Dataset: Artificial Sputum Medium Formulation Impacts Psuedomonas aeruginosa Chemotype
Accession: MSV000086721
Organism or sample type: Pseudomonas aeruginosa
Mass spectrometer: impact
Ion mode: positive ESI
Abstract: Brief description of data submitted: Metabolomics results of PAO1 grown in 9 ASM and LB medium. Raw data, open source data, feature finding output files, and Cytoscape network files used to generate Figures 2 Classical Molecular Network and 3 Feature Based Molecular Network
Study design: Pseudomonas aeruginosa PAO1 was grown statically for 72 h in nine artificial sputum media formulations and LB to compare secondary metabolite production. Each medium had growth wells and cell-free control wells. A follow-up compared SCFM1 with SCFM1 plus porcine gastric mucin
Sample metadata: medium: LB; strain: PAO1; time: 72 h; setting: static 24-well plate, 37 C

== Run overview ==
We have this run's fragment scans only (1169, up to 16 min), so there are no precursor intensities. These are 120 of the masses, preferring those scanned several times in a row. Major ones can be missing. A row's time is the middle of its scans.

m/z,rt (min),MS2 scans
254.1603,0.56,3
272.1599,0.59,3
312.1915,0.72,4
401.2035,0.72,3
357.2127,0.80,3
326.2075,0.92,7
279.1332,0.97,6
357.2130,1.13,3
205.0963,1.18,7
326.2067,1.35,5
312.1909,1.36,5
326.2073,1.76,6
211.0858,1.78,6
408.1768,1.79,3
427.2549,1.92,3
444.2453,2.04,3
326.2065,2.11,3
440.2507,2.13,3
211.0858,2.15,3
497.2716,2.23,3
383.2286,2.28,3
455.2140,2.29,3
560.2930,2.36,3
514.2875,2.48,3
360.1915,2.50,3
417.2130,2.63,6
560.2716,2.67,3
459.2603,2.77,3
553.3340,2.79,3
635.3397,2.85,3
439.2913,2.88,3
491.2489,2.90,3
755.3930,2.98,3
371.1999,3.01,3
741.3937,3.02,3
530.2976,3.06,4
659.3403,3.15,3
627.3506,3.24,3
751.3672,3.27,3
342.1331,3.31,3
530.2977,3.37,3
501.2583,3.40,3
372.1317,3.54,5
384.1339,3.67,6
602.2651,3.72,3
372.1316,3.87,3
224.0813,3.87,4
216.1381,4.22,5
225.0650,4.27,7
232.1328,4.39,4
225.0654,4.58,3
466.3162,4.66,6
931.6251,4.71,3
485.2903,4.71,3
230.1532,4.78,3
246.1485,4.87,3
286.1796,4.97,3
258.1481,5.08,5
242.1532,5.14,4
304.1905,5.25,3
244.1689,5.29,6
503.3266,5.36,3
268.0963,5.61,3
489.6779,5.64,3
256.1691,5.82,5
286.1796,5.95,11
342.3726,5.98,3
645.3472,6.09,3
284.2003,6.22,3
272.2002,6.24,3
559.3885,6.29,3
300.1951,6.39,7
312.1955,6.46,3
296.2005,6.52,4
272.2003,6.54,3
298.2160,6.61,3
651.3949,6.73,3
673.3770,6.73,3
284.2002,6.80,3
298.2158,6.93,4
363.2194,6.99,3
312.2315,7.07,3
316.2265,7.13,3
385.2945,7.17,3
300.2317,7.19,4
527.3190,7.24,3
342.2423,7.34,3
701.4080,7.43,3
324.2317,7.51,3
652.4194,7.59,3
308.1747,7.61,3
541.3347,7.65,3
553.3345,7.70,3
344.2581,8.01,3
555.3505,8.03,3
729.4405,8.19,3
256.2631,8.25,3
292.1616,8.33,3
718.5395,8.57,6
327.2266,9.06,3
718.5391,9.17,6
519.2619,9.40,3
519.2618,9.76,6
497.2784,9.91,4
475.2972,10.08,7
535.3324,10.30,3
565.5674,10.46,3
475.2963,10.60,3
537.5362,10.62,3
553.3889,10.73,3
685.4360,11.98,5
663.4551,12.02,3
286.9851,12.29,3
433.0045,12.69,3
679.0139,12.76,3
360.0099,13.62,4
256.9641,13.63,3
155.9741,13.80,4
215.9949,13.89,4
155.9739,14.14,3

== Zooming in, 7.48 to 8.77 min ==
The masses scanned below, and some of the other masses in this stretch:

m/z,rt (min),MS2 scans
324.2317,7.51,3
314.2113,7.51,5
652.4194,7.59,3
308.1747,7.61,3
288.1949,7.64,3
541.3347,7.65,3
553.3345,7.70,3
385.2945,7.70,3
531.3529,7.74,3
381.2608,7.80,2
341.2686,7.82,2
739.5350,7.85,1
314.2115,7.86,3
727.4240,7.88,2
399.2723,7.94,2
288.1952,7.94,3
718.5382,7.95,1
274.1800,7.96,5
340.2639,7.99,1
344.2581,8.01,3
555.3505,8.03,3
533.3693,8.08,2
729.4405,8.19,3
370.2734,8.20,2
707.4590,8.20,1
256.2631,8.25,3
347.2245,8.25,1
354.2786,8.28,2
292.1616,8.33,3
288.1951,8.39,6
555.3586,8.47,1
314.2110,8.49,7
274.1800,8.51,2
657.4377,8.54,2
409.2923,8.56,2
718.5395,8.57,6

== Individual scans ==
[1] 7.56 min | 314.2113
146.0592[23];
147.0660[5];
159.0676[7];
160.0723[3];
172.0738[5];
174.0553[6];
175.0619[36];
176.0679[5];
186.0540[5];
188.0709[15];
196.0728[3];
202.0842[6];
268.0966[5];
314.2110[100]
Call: Likely formula C20H27NO2 ([M+H]+, ion C20H28NO2+).
Structure candidates for C20H27NO2 [M+H]+, most likely first:
- CCCCCCCCC=CCc1[nH]c2ccccc2c(=O)c1O (in silico): 0.15
- 1-hydroxy-2-[(Z)-undec-4-enyl]quinolin-4-one, CCCCCCC=CCCCc1cc(=O)c2ccccc2n1O: 0.08
- other: 0.77
Fragment ions:
- 146.0592 = C9H8NO+
- 159.0676 = C10H9NO+•
- 174.0553 = C10H8NO2+
- 175.0619 = C10H9NO2+•
- 186.0540 = C11H8NO2+
- 188.0709 = C11H10NO2+
- 314.2110 = precursor

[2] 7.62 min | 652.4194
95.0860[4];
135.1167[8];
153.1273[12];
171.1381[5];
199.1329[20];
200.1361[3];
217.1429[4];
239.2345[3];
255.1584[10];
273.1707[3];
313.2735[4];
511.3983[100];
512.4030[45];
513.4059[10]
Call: The ion is C32H63NO10P+. Class: Glycerophospholipids.
Fragment ions:
- 135.1167 = C10H15+
- 153.1273 = C10H17O+
- 171.1381 = C10H19O2+
- 199.1329 = C11H19O3+
- 217.1429 = C11H21O4+
- 255.1584 = C14H23O4+
- 511.3983 = C30H55O6+

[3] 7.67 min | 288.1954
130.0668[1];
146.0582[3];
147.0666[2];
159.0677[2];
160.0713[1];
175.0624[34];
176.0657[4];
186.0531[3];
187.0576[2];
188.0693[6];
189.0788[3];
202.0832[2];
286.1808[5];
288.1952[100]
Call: The ion is C18H26NO2+. Class: Quinolines and derivatives.
Fragment ions:
- 175.0624 = C10H9NO2+•
- 188.0693 = C11H10NO2+
- 288.1952 = precursor

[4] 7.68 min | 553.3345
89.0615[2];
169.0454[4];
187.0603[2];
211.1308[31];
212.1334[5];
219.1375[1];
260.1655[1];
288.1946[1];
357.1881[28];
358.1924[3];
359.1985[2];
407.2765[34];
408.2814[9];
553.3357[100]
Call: Likely formula C28H50O9 ([M+Na]+, ion C28H50NaO9+). Class: Fatty Acyls.
Structure candidates for C28H50O9 [M+Na]+, most likely first:
- CCCCCCC=CCC(CC(=O)OC(CCCCCCC)CC(=O)O)OC1OC(C)C(O)C(O)C1O: 0.12
- CCCCCCCC=CC(CC(=O)O)OC(=O)CC(CCCCCCC)OC1OC(C)C(O)C(O)C1O (in silico): 0.11
- other: 0.77
Fragment ions:
- 187.0603 = C8H11O5+
- 211.1308 = C10H20NaO3+
- 357.1881 = C16H30NaO7+
- 407.2765 = C22H40NaO5+
- 553.3357 = precursor

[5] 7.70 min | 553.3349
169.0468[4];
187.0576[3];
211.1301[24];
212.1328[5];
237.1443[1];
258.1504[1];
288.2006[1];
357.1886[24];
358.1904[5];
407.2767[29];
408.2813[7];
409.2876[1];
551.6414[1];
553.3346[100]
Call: Likely formula C28H50O9 ([M+Na]+, ion C28H50NaO9+). Class: Fatty Acyls.
Structure candidates for C28H50O9 [M+Na]+, most likely first:
- CCCCCCC=CCC(CC(=O)OC(CCCCCCC)CC(=O)O)OC1OC(C)C(O)C(O)C1O: 0.12
- CCCCCCCC=CC(CC(=O)O)OC(=O)CC(CCCCCCC)OC1OC(C)C(O)C(O)C1O (in silico): 0.11
- other: 0.77
Fragment ions:
- 169.0468 = C6H10NaO4+
- 187.0576 = C6H12NaO5+
- 211.1301 = C10H20NaO3+
- 553.3346 = precursor

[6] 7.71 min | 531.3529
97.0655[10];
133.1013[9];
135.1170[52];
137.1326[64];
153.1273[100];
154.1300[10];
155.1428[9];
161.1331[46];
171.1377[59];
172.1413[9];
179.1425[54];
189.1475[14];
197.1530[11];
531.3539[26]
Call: Appears at about the same time as scan 4, and the two masses fit one molecule, C28H50O9, as [M+Na]+ there and [M+H]+ here. So this ion is probably C28H51O9+.
Fragment ions:
- 97.0655 = C6H9O+
- 133.1013 = C10H13+
- 135.1170 = C10H15+
- 137.1326 = C10H17+
- 153.1273 = C10H17O+
- 155.1428 = C10H19O+
- 171.1377 = C10H19O2+
- 179.1425 = C12H19O+
- 189.1475 = C10H21O3+
- 197.1530 = C12H21O2+
- 531.3539 = precursor

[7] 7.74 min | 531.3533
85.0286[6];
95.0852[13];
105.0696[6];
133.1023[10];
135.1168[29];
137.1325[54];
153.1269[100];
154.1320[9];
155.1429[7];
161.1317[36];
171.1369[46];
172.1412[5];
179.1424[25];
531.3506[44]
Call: Comes out with scan 4, and the two masses fit one molecule, C28H50O9, as [M+Na]+ there and [M+H]+ here. That would make the ion C28H51O9+.
Fragment ions:
- 85.0286 = C4H5O2+
- 95.0852 = C7H11+
- 105.0696 = C8H9+
- 135.1168 = C10H15+
- 137.1325 = C10H17+
- 153.1269 = C10H17O+
- 155.1429 = C10H19O+
- 161.1317 = C12H17+
- 171.1369 = C10H19O2+
- 179.1424 = C12H19O+
- 531.3506 = precursor

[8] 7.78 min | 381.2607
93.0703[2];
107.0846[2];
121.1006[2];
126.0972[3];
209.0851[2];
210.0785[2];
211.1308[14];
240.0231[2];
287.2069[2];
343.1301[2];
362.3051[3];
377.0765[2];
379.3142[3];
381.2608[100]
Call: Tentative composition C20H38NaO5+. This scan alone may not settle the call.

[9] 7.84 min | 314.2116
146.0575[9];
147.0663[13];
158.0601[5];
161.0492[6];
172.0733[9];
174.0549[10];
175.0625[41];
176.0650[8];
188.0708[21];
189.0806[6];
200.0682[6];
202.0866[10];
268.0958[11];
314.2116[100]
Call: Likely metal adduct ion.

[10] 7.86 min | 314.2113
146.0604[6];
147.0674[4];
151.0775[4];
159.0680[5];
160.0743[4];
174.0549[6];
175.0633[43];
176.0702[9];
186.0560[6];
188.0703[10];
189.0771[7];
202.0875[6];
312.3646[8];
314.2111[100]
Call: The ion is C20H28NO2+. This scan alone may not settle the call.

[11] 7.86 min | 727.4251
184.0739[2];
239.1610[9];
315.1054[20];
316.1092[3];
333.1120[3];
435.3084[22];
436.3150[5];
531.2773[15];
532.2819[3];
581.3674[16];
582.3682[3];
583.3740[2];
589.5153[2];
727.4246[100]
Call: Likely formula C36H64O13 ([M+Na]+, ion C36H64NaO13+).
Structure candidates for C36H64O13 [M+Na]+, most likely first:
- CCCCCCCC=CC(CC(=O)O)OC(=O)CC(CCCCCCCCC)OC1OC(C)C(O)C(O)C1OC1OC(C)C(O)C(O)C1O (in silico): 0.11
- other: 0.89
Fragment ions:
- 239.1610 = C12H24NaO3+
- 315.1054 = C14H19O8+
- 333.1120 = C21H17O4+
- 435.3084 = C26H43O5+
- 581.3674 = C32H53O9+
- 727.4246 = precursor

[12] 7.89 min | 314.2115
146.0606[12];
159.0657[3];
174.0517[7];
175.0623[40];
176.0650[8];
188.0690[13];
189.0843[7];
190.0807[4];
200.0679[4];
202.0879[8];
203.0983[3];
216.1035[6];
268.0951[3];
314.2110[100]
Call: Tentative composition C20H28NO2+. Class: Quinolines and derivatives.
Structure candidates for C20H27NO2 [M+H]+, most likely first:
- 1-hydroxy-2-[(Z)-undec-4-enyl]quinolin-4-one, CCCCCCC=CCCCc1cc(=O)c2ccccc2n1O: 0.07
- 1-methoxy-3-methyl-2-[(E)-non-2-enyl]quinolin-4-one, CCCCCCC=CCc1c(C)c(=O)c2ccccc2n1OC: 0.06
- other: 0.87
Fragment ions:
- 175.0623 = C10H9NO2+•
- 188.0690 = C11H10NO2+
- 314.2110 = precursor

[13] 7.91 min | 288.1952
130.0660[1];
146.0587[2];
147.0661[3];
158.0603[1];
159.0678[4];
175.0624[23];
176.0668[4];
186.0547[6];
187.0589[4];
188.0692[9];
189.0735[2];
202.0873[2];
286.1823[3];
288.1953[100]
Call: The ion is C18H26NO2+. This scan alone may not settle the call.
Fragment ions:
- 146.0587 = C9H8NO+
- 158.0603 = C10H8NO+
- 159.0678 = C10H9NO+•
- 175.0624 = C10H9NO2+•
- 188.0692 = C11H10NO2+
- 288.1953 = precursor

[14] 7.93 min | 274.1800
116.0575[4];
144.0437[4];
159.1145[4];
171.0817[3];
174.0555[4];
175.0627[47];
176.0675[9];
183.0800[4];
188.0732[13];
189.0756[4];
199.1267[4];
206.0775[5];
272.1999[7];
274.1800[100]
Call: Tentative composition C17H24NO2+.
Structure candidates for C17H23NO2 [M+H]+, most likely first:
- 1-hydroxy-2-octylquinolin-4-one, CCCCCCCCc1cc(=O)c2ccccc2n1O: 0.05
- 3-hydroxy-2-octyl-1H-quinolin-4-one, CCCCCCCCc1nc2ccccc2c(O)c1O (in silico): 0.05
- other: 0.90
Fragment ions:
- 144.0437 = C9H6NO+
- 175.0627 = C10H9NO2+•
- 274.1800 = precursor

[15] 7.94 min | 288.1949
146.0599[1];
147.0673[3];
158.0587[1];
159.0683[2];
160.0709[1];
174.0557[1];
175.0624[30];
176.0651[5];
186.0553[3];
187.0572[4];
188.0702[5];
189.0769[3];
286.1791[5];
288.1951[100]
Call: The ion is C18H26NO2+. This scan alone may not settle the call.
Fragment ions:
- 146.0599 = C9H8NO+
- 158.0587 = C10H8NO+
- 175.0624 = C10H9NO2+•
- 188.0702 = C11H10NO2+
- 288.1951 = precursor

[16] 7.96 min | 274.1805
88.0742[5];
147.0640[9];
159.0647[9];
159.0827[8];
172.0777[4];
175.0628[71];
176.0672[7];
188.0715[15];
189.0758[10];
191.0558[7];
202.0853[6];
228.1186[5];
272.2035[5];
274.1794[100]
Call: Likely formula C17H23NO2 ([M+H]+, ion C17H24NO2+). This scan alone may not settle the call.
Fragment ions:
- 175.0628 = C10H9NO2+•
- 202.0853 = C12H12NO2+
- 274.1794 = precursor

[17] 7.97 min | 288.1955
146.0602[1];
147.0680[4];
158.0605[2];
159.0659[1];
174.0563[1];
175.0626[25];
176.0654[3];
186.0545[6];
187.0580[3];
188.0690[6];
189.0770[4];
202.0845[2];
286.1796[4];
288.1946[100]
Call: The ion is C18H26NO2+. This scan alone may not settle the call.
Fragment ions:
- 146.0602 = C9H8NO+
- 147.0680 = C9H9NO+•
- 175.0626 = C10H9NO2+•
- 189.0770 = C11H11NO2+•
- 288.1946 = precursor

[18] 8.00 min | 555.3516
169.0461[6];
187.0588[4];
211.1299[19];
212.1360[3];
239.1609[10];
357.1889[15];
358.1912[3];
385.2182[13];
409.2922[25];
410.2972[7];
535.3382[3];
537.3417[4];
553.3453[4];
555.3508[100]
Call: [M+Na]+ of C28H52O9; a weak lead is CCCCCCCCCC(CC(=O)O)OC(=O)CC(CCCCCCC)OC1OC(C)C(O)C(O)C1O or something close to it. Class: Fatty Acyls.
Structure candidates for C28H52O9 [M+Na]+, most likely first:
- CCCCCCCCCC(CC(=O)O)OC(=O)CC(CCCCCCC)OC1OC(C)C(O)C(O)C1O: 0.40
- CCCCCCCCCC(CC(=O)OC(CCCCCCC)CC(=O)O)OC1OC(C)C(O)C(O)C1O: 0.15
- other: 0.45
Fragment ions:
- 169.0461 = C6H10NaO4+
- 187.0588 = C8H11O5+
- 211.1299 = C10H20NaO3+
- 239.1609 = C12H24NaO3+
- 357.1889 = C18H29O7+
- 385.2182 = C18H34NaO7+
- 409.2922 = C22H42NaO5+

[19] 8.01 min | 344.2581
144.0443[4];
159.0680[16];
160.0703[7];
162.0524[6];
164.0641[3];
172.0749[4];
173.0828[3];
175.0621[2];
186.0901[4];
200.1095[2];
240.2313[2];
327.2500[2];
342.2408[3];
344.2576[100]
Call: Tentative composition C22H34NO2+. This scan alone may not settle the call.
Fragment ions:
- 144.0443 = C9H6NO+
- 159.0680 = C10H9NO+•
- 172.0749 = C11H10NO+
- 173.0828 = C11H11NO+•
- 175.0621 = C10H9NO2+•
- 186.0901 = C12H12NO+
- 240.2313 = C15H30NO+
- 344.2576 = precursor

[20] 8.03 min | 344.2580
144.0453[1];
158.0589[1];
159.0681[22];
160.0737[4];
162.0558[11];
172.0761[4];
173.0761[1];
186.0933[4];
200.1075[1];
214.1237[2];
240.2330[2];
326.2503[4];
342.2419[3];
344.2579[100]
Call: Tentative composition C22H34NO2+. This scan alone may not settle the call.

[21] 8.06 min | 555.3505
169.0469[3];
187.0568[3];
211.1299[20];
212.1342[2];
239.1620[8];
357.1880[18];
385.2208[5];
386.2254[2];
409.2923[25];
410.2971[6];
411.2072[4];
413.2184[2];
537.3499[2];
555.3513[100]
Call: [M+Na]+ of C28H52O9; a weak lead is CCCCCCCCCC(CC(=O)O)OC(=O)CC(CCCCCCC)OC1OC(C)C(O)C(O)C1O or something close to it. Class: Fatty Acyls.
Structure candidates for C28H52O9 [M+Na]+, most likely first:
- CCCCCCCCCC(CC(=O)O)OC(=O)CC(CCCCCCC)OC1OC(C)C(O)C(O)C1O: 0.40
- CCCCCCCCCC(CC(=O)OC(CCCCCCC)CC(=O)O)OC1OC(C)C(O)C(O)C1O: 0.15
- other: 0.45
Fragment ions:
- 169.0469 = C6H10NaO4+
- 187.0568 = C6H12NaO5+
- 211.1299 = C10H20NaO3+
- 357.1880 = C16H30NaO7+
- 385.2208 = C20H33O7+
- 555.3513 = precursor

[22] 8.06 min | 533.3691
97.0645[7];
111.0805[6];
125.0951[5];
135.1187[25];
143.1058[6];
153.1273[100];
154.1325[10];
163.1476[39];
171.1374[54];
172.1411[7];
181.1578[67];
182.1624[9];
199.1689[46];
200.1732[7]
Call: Elutes with scan 18, and together they fit one molecule, C28H52O9, as [M+Na]+ there and [M+H]+ here. From this scan alone: [M+H]+ of C28H52O9; a weak lead is CCCCCCCCCC(CC(=O)OC(CCCCCCC)CC(=O)O)OC1OC(C)C(O)C(O)C1O or something close to it. Class: Fatty Acyls.
Structure candidates for C28H52O9 [M+H]+, most likely first:
- CCCCCCCCCC(CC(=O)OC(CCCCCCC)CC(=O)O)OC1OC(C)C(O)C(O)C1O: 0.26
- CCCCCCCCCC(CC(=O)O)OC(=O)CC(CCCCCCC)OC1OC(C)C(O)C(O)C1O: 0.18
- other: 0.56
Fragment ions:
- 97.0645 = C6H9O+
- 111.0805 = C7H11O+
- 125.0951 = C8H13O+
- 143.1058 = C8H15O2+
- 153.1273 = C10H17O+
- 163.1476 = C12H19+
- 171.1374 = C10H19O2+
- 181.1578 = C12H21O+
- 199.1689 = C12H23O2+

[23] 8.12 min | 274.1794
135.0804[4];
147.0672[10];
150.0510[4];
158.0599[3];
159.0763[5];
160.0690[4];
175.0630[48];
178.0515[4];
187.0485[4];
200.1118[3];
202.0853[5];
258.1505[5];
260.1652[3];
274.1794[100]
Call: Likely formula C17H23NO2 ([M+H]+, ion C17H24NO2+).
Fragment ions:
- 135.0804 = C9H11O+
- 147.0672 = C9H9NO+•
- 158.0599 = C10H8NO+
- 175.0630 = C10H9NO2+•
- 202.0853 = C12H12NO2+
- 274.1794 = precursor

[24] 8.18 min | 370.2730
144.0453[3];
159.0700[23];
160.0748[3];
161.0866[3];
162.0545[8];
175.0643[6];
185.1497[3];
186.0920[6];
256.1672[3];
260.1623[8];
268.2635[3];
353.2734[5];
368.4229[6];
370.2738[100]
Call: Tentative composition C24H36NO2+.

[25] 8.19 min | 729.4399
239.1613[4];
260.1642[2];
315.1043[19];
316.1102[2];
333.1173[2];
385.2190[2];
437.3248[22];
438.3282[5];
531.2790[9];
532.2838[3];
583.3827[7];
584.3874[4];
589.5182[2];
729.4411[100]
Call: Likely formula C36H66O13 ([M+Na]+, ion C36H66NaO13+). Class: Fatty Acyls.
Structure candidates for C36H66O13 [M+Na]+, most likely first:
- CCCCCCCCCC(CC(=O)O)OC(=O)CC(CCCCCCCCC)OC1OC(C)C(O)C(O)C1OC1OC(C)C(O)C(O)C1O: 0.48
- other: 0.52
Fragment ions:
- 239.1613 = C12H24NaO3+
- 315.1043 = C12H20NaO8+
- 333.1173 = C14H21O9+
- 385.2190 = C18H34NaO7+
- 437.3248 = C26H45O5+
- 531.2790 = C26H43O11+
- 583.3827 = C32H55O9+
- 729.4411 = precursor

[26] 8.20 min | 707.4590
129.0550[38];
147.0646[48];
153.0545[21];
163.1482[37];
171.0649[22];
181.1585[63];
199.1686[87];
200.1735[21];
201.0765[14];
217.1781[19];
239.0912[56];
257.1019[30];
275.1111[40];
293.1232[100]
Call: Appears at about the same time as scan 25, and the two masses fit one molecule, C36H66O13, as [M+Na]+ there and [M+H]+ here. [M+H]+ of C36H66O13; a weak lead is CCCCCCCCCC(CC(=O)O)OC(=O)CC(CCCCCCCCC)OC1OC(C)C(O)C(O)C1OC1OC(C)C(O)C(O)C1O or something close to it. Class: Fatty Acyls.
Structure candidates for C36H66O13 [M+H]+, most likely first:
- CCCCCCCCCC(CC(=O)O)OC(=O)CC(CCCCCCCCC)OC1OC(C)C(O)C(O)C1OC1OC(C)C(O)C(O)C1O: 0.14
- other: 0.86
Fragment ions:
- 129.0550 = C6H9O3+
- 147.0646 = C6H11O4+
- 153.0545 = C8H9O3+
- 163.1482 = C12H19+
- 171.0649 = C8H11O4+
- 181.1585 = C12H21O+
- 199.1686 = C12H23O2+
- 239.0912 = C12H15O5+
- 257.1019 = C12H17O6+
- 275.1111 = C12H19O7+
- 293.1232 = C12H21O8+

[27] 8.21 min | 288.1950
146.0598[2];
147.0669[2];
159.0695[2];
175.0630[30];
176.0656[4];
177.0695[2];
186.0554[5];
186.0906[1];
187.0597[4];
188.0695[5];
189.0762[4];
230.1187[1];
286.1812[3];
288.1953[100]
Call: The ion is C18H26NO2+. Class: Quinolines and derivatives.
Fragment ions:
- 146.0598 = C9H8NO+
- 175.0630 = C10H9NO2+•
- 186.0906 = C12H12NO+
- 188.0695 = C11H10NO2+
- 288.1953 = precursor

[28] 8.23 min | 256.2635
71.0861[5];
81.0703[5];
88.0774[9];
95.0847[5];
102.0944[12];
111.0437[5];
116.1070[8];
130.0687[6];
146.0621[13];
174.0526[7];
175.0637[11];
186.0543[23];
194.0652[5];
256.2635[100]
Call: Tentative composition C16H34NO+. This scan alone may not settle the call.

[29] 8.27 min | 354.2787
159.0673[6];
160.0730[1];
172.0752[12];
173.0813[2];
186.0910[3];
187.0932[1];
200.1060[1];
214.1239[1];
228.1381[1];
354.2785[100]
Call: Likely formula C24H35NO ([M+H]+, ion C24H36NO+). Class: Quinolines and derivatives.
Structure candidates for C24H35NO [M+H]+, most likely first:
- CCCCCCCCC=CCCCCCc1cc(=O)c2ccccc2[nH]1 (in silico): 0.12
- other: 0.88
Fragment ions:
- 159.0673 = C10H9NO+•
- 172.0752 = C11H10NO+
- 186.0910 = C12H12NO+
- 200.1060 = C13H14NO+
- 228.1381 = C15H18NO+
- 354.2785 = precursor

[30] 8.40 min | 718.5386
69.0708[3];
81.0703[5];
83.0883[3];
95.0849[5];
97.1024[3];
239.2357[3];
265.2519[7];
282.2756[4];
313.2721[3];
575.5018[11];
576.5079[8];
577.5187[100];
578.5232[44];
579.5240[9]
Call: Level 3: PE 34:1 | C39H76NO8P | [M+H]+.
Fragment ions:
- 81.0703 = C6H9+
- 95.0849 = C7H11+
- 265.2519 = C18H33O+
- 575.5018 = C37H67O4+
- 576.5079 = C33H71NO4P+
- 577.5187 = C37H69O4+

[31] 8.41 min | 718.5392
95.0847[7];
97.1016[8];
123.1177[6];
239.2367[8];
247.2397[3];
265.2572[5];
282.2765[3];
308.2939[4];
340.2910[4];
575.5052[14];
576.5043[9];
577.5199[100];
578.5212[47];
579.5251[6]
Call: Fragments are those of a phosphatidylethanolamine. Mass fits PE 34:1, C39H76NO8P, as [M+H]+. Only the total of carbons and double bonds is known.
Fragment ions:
- 95.0847 = C7H11+
- 97.1016 = C7H13+
- 239.2367 = C16H31O+

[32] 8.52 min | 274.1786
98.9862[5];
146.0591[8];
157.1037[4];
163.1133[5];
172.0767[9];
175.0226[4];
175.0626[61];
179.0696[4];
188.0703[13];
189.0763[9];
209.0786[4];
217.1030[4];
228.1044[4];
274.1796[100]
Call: Likely formula C17H23NO2 ([M+H]+, ion C17H24NO2+).
Structure candidates for C17H23NO2 [M+H]+, most likely first:
- 3-hydroxy-2-octyl-1H-quinolin-4-one, CCCCCCCCc1nc2ccccc2c(O)c1O (in silico): 0.06
- 1-hydroxy-2-octylquinolin-4-one, CCCCCCCCc1cc(=O)c2ccccc2n1O: 0.06
- other: 0.88
Fragment ions:
- 146.0591 = C9H8NO+
- 175.0626 = C10H9NO2+•
- 188.0703 = C11H10NO2+
- 274.1796 = precursor

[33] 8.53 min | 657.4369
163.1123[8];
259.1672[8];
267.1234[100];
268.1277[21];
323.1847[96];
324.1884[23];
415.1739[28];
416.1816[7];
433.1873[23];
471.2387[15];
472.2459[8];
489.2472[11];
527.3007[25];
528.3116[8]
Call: Tentative composition C39H61O8+. This scan alone may not settle the call.

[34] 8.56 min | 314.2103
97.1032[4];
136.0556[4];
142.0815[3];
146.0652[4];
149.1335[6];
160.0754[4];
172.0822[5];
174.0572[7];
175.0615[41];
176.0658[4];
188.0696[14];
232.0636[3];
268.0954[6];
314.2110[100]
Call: Likely formula C20H27NO2 ([M+H]+, ion C20H28NO2+). Class: Quinolines and derivatives.
Fragment ions:
- 160.0754 = C10H10NO+
- 175.0615 = C10H9NO2+•
- 188.0696 = C11H10NO2+
- 314.2110 = precursor

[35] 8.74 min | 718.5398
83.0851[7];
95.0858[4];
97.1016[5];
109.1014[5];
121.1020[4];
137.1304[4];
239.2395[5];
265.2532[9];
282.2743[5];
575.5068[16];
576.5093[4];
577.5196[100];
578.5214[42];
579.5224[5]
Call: Likely formula C39H76NO8P ([M+H]+, ion C39H77NO8P+). Class: Glycerophospholipids.
Fragment ions:
- 83.0851 = C6H11+
- 95.0858 = C7H11+
- 97.1016 = C7H13+
- 109.1014 = C8H13+

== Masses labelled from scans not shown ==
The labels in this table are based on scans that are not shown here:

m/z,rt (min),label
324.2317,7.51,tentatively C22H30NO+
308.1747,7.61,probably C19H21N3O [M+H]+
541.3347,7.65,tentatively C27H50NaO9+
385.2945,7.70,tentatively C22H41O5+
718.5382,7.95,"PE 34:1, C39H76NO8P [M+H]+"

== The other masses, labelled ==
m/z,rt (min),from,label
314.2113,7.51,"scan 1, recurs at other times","probably C20H27NO2 [M+H]+ (perhaps background, or a peak's tail)"
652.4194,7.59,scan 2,C32H63NO10P+
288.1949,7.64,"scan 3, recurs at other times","C18H26NO2+ (perhaps background, or a peak's tail)"
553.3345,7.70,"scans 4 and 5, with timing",probably [M+Na]+ of the molecule that gives 531.3529 (C28H50O9)
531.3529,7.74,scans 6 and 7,probably C28H50O9 [M+H]+
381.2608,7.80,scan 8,tentatively C20H38NaO5+
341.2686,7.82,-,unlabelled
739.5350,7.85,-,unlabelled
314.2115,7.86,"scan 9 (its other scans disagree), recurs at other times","probably a metal adduct ion (perhaps background, or a peak's tail)"
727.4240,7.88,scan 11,probably C36H64O13 [M+Na]+
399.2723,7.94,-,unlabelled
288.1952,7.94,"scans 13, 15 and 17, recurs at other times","probably C18H26NO2+ (perhaps background, or a peak's tail)"
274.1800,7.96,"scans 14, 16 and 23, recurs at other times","probably C17H23NO2 [M+H]+ (perhaps background, or a peak's tail)"
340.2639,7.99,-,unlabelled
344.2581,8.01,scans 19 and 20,tentatively C22H34NO2+
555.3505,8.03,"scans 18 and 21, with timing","tentatively CCCCCCCCCC(CC(=O)O)OC(=O)CC(CCCCCCC)OC1OC(C)C(O)C(O)C1O or an isomer, C28H52O9 [M+Na]+, though it may just be [M+Na]+ of the molecule that gives 533.3693 (C28H52O9)"
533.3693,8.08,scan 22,"tentatively CCCCCCCCCC(CC(=O)OC(CCCCCCC)CC(=O)O)OC1OC(C)C(O)C(O)C1O or an isomer, C28H52O9 [M+H]+"
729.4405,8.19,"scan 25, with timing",probably [M+Na]+ of the molecule that gives 707.4590 (C36H66O13)
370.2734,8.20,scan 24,tentatively C24H36NO2+
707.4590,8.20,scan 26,"tentatively CCCCCCCCCC(CC(=O)O)OC(=O)CC(CCCCCCCCC)OC1OC(C)C(O)C(O)C1OC1OC(C)C(O)C(O)C1O or an isomer, C36H66O13 [M+H]+"
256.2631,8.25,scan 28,tentatively C16H34NO+
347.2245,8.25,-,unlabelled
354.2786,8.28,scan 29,probably C24H35NO [M+H]+
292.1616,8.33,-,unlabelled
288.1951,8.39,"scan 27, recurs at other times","C18H26NO2+ (perhaps background, or a peak's tail)"
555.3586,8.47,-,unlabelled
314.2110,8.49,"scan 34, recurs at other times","probably C20H27NO2 [M+H]+ (perhaps background, or a peak's tail)"
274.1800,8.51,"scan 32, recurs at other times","probably C17H23NO2 [M+H]+ (perhaps background, or a peak's tail)"
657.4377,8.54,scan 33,tentatively C39H61O8+
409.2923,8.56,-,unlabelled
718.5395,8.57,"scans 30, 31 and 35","PE 34:1, C39H76NO8P [M+H]+"

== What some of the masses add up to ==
- At 7.74 min, 2 masses probably come from one molecule, C28H50O9: 531.3529 [M+H]+ and 553.3345 [M+Na]+.
- At 8.20 min, 2 masses probably come from one molecule, tentatively CCCCCCCCCC(CC(=O)O)OC(=O)CC(CCCCCCCCC)OC1OC(C)C(O)C(O)C1OC1OC(C)C(O)C(O)C1O or an isomer (C36H66O13): 707.4590 [M+H]+ and 729.4405 [M+Na]+.